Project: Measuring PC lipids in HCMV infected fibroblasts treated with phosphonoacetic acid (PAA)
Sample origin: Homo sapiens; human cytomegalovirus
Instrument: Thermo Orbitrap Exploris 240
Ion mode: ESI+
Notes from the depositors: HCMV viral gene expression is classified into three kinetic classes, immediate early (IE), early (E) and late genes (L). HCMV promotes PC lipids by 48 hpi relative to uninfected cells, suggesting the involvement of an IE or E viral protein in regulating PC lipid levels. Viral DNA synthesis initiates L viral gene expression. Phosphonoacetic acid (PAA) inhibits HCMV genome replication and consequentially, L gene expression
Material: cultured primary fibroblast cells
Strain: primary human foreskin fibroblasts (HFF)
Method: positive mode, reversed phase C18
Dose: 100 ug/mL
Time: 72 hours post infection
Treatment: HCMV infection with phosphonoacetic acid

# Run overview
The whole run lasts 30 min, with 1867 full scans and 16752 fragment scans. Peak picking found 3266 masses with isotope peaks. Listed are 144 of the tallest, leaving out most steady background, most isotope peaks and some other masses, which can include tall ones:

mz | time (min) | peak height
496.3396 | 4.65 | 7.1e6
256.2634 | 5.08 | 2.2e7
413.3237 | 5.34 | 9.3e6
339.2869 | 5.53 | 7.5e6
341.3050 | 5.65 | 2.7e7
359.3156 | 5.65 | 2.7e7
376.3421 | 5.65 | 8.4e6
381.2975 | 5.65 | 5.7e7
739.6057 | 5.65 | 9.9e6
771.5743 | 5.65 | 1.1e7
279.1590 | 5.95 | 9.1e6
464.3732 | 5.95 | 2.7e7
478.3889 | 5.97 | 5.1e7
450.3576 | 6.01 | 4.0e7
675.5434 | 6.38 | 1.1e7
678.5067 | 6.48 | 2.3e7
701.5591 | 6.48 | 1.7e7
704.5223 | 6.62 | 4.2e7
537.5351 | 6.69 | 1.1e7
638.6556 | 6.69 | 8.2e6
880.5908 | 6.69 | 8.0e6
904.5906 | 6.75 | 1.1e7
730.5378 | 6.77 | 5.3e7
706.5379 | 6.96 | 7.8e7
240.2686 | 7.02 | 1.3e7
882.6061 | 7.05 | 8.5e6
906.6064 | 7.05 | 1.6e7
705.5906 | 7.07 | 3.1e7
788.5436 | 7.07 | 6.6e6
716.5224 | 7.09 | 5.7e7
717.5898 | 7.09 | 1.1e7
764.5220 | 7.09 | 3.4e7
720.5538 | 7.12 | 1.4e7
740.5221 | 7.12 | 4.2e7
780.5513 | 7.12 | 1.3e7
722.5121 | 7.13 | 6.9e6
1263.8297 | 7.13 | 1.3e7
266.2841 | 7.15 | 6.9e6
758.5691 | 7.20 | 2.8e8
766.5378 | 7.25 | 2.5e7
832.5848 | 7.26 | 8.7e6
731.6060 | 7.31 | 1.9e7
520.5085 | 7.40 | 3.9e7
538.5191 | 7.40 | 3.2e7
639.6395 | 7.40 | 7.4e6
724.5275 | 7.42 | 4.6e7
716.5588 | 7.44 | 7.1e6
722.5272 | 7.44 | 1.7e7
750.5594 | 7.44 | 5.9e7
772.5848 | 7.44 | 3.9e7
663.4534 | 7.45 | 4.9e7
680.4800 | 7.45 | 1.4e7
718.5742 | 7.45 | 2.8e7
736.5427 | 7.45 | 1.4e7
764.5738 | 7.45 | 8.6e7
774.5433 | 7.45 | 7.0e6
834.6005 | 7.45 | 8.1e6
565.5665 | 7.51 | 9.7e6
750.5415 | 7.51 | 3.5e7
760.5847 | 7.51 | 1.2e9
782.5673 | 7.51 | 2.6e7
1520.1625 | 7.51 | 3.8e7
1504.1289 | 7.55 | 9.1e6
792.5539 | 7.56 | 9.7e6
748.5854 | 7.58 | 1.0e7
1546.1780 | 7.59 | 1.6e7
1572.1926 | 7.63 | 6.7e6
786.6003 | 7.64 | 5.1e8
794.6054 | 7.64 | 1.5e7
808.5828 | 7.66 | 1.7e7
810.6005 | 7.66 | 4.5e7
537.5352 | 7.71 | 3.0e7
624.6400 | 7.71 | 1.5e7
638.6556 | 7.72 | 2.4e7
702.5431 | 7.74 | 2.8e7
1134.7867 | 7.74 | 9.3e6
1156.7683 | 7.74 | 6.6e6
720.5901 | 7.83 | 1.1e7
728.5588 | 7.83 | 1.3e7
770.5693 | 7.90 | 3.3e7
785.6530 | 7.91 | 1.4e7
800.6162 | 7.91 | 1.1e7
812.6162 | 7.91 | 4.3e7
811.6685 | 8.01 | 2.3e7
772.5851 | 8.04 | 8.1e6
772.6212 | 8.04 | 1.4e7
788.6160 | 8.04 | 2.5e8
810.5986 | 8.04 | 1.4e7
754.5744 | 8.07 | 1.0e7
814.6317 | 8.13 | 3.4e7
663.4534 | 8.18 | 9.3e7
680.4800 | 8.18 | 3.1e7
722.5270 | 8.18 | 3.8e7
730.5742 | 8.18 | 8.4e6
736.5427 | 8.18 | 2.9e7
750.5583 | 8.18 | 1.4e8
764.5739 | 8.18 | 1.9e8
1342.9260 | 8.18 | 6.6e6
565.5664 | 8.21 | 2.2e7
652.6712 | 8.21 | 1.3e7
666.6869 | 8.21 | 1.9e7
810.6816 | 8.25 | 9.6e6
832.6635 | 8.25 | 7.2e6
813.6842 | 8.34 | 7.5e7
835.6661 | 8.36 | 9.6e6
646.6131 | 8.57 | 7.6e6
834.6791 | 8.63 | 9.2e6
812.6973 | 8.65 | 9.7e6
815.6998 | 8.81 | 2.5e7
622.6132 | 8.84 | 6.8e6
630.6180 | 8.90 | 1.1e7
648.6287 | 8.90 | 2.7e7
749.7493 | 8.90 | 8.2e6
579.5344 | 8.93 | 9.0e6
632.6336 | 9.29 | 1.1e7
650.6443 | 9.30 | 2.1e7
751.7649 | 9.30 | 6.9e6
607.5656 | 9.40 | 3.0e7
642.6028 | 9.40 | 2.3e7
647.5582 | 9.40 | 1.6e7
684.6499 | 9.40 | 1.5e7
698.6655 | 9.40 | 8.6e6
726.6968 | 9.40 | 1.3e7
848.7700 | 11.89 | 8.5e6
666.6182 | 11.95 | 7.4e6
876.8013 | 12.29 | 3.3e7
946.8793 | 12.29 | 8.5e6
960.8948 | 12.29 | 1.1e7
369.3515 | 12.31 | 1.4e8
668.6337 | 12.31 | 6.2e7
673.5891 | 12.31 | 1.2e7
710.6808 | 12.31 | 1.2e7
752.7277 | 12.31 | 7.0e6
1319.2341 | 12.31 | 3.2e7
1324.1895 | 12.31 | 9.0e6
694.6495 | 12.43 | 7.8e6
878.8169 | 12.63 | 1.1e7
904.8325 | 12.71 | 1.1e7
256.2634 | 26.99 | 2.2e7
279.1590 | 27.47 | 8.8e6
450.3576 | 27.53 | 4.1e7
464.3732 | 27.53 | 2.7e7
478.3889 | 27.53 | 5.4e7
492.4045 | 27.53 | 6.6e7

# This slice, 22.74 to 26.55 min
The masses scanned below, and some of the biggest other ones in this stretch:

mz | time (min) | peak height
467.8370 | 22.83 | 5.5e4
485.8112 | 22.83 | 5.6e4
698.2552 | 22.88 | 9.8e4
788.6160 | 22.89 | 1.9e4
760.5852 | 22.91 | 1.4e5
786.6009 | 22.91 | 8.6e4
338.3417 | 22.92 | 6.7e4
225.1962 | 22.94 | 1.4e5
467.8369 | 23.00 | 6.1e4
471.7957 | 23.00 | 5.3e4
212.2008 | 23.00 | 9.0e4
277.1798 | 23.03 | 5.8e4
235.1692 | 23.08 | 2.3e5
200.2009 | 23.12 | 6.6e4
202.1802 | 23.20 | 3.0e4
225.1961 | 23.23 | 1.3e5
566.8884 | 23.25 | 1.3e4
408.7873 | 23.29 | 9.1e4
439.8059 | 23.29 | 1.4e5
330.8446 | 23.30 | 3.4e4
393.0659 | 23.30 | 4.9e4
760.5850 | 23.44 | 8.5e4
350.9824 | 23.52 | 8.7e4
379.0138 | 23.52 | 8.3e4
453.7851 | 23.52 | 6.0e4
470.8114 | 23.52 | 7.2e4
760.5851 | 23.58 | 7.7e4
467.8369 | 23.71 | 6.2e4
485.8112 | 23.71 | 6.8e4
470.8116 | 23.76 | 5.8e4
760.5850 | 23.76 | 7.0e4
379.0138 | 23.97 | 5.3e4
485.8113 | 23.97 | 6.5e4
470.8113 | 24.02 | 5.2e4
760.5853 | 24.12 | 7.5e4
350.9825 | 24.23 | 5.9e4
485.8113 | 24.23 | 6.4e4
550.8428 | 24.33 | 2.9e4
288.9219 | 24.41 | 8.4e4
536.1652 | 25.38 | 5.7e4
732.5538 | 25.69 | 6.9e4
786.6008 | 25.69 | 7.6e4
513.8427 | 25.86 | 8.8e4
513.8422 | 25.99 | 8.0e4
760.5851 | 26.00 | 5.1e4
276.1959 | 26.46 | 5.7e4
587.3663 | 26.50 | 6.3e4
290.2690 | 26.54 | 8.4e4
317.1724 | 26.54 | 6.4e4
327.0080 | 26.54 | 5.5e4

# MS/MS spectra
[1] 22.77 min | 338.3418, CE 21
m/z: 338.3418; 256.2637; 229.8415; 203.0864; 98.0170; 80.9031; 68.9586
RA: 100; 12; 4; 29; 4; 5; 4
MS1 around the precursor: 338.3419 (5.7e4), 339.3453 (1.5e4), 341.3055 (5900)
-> Ion formula probably C22H44NO+. This scan alone may not settle the call.

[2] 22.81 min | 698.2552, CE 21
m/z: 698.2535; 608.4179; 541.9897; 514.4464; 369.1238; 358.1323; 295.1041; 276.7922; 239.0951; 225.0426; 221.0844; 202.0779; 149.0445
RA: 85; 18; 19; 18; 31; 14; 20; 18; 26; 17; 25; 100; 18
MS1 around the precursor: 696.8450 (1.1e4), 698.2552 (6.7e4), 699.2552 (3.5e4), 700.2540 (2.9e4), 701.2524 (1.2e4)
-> Reads as siloxane background ion. This scan alone may not settle the call. (p = 0.93)

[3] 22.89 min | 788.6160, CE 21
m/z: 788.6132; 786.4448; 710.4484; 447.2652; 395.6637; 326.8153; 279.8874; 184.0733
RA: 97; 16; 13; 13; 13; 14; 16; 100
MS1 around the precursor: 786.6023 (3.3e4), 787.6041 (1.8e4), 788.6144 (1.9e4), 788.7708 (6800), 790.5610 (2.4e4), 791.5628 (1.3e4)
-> Level 3: PC 36:1 | C44H86NO8P | [M+H]+.
Peaks:
  788.6132 C44H87NO8P+ (precursor)
  184.0733 C5H15NO4P+

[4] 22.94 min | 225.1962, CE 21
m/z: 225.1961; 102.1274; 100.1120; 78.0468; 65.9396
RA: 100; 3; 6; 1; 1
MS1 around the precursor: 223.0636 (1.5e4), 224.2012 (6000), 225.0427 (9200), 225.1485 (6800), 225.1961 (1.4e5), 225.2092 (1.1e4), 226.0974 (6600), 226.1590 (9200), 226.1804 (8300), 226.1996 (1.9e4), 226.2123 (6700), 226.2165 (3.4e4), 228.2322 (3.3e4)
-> The ion is C13H25N2O+. (p = 0.95).
Peaks:
  225.1961 C13H25N2O+ (precursor)
  102.1274 C6H16N+
  100.1120 C6H14N+
  78.0468 C6H6+•
Chance of each structure for C13H24N2O [M+H]+:
  Dicyclohexylurea, O=C(NC1CCCCC1)NC1CCCCC1: 36%
  not listed: 64%

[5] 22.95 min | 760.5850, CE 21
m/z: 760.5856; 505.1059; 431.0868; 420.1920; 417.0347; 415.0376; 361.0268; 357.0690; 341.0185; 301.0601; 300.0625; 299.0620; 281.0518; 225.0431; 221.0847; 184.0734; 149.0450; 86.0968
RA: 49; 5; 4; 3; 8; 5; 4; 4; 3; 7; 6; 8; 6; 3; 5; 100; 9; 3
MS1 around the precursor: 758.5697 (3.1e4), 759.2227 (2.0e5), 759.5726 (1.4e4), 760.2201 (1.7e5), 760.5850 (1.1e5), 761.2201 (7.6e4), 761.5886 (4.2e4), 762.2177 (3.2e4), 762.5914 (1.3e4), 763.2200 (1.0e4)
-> C42H83NO8P+; most likely C42H82NO8P as [M+H]+. No structure assigned. (p = 0.93). Likely class: Glycerophospholipids.
Peaks:
  760.5856 C42H83NO8P+ (precursor)
  184.0734 C5H15NO4P+
  149.0450 C5H9O5+

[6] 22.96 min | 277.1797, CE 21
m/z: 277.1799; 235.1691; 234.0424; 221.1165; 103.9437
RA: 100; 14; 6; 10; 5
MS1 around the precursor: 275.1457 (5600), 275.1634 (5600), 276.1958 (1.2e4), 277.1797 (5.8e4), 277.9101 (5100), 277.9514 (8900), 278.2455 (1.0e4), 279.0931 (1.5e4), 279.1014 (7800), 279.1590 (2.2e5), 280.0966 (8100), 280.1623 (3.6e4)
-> The ion is C17H25O3+. (p = 0.97).
Peaks:
  277.1799 C17H25O3+ (precursor)
  235.1691 C15H23O2+
  221.1165 C13H17O3+

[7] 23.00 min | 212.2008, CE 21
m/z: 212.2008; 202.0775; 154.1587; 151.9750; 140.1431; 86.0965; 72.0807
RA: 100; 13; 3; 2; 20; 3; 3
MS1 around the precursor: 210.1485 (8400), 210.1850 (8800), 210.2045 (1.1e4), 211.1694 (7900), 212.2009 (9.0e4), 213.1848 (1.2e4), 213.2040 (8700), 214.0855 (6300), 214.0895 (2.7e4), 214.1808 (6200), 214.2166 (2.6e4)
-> The ion is C13H26NO+. (p = 0.98).
Peaks:
  212.2008 C13H26NO+ (precursor)
  154.1587 C10H20N+
  140.1431 C9H18N+
  86.0965 C5H12N+
  72.0807 C4H10N+

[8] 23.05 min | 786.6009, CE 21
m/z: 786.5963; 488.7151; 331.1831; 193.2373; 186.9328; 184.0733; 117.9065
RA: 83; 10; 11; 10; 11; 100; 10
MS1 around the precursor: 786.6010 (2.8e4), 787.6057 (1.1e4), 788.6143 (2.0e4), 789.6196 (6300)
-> Level 3: PC 36:2 | C44H84NO8P | [M+H]+.
Peaks:
  786.5963 C44H85NO8P+ (precursor)
  184.0733 C5H15NO4P+

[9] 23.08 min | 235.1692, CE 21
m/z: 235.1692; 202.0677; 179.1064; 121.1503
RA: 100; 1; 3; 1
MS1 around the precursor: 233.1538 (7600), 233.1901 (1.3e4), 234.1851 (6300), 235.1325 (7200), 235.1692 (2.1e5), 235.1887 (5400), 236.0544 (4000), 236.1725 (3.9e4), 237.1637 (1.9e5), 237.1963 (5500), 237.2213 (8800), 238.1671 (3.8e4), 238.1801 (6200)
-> The ion is C15H23O2+. (p = 0.93).
Peaks:
  235.1692 C15H23O2+ (precursor)
  179.1064 C11H15O2+

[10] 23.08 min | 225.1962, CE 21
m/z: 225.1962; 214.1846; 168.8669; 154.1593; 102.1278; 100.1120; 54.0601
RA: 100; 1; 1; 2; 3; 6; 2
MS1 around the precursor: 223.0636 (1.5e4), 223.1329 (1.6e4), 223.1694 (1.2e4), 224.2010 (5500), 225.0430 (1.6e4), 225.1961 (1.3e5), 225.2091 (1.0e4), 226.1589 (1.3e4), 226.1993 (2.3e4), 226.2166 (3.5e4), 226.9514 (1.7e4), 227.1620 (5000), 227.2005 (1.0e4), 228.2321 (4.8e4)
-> The ion is C13H25N2O+. (p = 0.91).
Peaks:
  225.1962 C13H25N2O+ (precursor)
  154.1593 C10H20N+
  102.1278 C6H16N+
  100.1120 C6H14N+

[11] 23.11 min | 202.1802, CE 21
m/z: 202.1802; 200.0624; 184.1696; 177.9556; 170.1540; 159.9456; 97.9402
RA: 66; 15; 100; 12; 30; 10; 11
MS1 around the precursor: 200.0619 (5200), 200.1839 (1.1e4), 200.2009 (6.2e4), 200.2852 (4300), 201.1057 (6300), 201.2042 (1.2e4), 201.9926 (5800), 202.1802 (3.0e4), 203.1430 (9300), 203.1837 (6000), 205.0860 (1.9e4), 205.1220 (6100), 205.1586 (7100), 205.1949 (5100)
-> C11H24NO2+; most likely C11H23NO2 as [M+H]+. No structure assigned. (p = 0.94).
Peaks:
  202.1802 C11H24NO2+ (precursor)
  184.1696 C11H22NO+
  170.1540 C10H20NO+
Chance of each structure for C11H23NO2 [M+H]+:
  11-aminoundecanoicacid, NCCCCCCCCCCC(=O)O: 11%
  not listed: 89%

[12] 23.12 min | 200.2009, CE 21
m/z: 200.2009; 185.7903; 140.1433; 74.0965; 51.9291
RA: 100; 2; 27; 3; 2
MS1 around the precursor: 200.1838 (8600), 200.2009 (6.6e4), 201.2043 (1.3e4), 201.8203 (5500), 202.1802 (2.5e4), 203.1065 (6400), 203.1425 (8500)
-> The ion is C12H26NO+. (p = 0.99).
Peaks:
  200.2009 C12H26NO+ (precursor)
  140.1433 C9H18N+
  74.0965 C4H12N+

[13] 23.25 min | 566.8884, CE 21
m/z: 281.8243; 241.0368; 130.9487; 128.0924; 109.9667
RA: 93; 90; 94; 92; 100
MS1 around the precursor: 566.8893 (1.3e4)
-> Reads as salt cluster ion. (p = 0.65)

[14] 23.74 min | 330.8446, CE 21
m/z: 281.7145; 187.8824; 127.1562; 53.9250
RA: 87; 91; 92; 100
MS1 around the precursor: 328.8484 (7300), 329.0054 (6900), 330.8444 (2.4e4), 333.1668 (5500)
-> Reads as inorganic or metal-containing ion. (p = 0.65)

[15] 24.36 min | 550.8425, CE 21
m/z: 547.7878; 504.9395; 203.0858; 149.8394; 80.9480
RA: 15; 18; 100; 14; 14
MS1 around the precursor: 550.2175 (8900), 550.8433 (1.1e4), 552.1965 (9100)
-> Reads as inorganic or metal-containing ion. (p = 0.65)

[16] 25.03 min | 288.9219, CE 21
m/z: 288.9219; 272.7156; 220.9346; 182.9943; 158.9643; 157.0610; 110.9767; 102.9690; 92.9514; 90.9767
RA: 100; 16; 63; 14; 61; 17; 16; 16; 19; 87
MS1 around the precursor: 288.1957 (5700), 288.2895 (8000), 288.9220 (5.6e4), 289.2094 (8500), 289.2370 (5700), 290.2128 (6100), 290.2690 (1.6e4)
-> Reads as inorganic or metal-containing ion. This scan alone may not settle the call. (p = 0.78)

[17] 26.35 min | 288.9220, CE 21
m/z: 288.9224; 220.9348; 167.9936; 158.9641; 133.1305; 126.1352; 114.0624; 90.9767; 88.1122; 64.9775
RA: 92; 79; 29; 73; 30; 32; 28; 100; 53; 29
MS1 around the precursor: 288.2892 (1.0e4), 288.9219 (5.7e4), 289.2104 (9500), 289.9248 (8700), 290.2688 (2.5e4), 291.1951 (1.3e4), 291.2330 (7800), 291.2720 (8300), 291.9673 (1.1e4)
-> Reads as inorganic or metal-containing ion. (p = 0.80)

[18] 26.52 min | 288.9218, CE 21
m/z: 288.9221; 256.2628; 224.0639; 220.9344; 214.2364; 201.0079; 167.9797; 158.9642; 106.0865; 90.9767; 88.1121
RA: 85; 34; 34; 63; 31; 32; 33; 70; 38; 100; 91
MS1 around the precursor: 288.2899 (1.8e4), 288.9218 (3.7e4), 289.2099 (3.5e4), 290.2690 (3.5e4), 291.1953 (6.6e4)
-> Reads as inorganic or metal-containing ion. (p = 0.80) The spectrum may be mixed.

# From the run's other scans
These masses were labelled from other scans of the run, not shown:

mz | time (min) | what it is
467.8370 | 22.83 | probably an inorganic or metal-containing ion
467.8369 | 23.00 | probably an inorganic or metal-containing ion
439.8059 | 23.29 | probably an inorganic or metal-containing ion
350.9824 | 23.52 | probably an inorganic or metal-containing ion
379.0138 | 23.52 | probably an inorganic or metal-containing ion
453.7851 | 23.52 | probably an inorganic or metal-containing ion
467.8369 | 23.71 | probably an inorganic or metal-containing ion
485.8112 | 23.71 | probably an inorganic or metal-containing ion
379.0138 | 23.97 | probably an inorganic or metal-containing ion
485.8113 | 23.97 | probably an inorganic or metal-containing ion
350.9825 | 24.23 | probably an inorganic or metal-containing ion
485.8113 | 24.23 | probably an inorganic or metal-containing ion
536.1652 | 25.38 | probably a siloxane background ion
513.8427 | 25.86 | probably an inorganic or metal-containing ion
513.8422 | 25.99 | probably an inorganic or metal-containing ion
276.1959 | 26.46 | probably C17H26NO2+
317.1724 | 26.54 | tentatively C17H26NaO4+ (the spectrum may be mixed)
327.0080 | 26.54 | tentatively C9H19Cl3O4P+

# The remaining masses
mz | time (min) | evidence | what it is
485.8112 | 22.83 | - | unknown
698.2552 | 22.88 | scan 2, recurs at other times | probably a siloxane background ion (perhaps background, or a peak's tail)
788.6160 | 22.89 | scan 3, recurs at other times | PC 36:1, C44H86NO8P [M+H]+ (perhaps background, or a peak's tail)
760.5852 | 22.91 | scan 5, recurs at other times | probably C42H82NO8P [M+H]+ (perhaps background, or a peak's tail)
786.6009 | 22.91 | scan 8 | PC 36:2, C44H84NO8P [M+H]+
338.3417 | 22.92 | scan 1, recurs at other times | tentatively C22H44NO+ (perhaps background, or a peak's tail)
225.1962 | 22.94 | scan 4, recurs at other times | C13H25N2O+ (perhaps background, or a peak's tail)
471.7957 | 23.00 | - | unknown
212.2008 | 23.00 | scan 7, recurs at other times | C13H26NO+ (perhaps background, or a peak's tail)
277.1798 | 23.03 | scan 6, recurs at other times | C17H25O3+ (perhaps background, or a peak's tail)
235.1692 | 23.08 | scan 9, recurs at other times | C15H23O2+ (perhaps background, or a peak's tail)
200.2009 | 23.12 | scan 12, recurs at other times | C12H26NO+ (perhaps background, or a peak's tail)
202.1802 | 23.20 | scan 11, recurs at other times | probably C11H23NO2 [M+H]+ (perhaps background, or a peak's tail)
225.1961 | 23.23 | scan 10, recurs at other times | C13H25N2O+ (perhaps background, or a peak's tail)
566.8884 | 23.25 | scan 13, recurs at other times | probably a salt cluster ion (perhaps background, or a peak's tail)
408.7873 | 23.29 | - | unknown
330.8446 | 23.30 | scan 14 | probably an inorganic or metal-containing ion
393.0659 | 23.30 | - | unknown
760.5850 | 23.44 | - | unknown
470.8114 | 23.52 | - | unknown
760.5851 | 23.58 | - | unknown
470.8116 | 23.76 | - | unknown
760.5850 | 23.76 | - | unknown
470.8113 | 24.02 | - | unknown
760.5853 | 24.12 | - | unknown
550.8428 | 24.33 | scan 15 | probably an inorganic or metal-containing ion
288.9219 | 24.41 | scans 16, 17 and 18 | probably an inorganic or metal-containing ion
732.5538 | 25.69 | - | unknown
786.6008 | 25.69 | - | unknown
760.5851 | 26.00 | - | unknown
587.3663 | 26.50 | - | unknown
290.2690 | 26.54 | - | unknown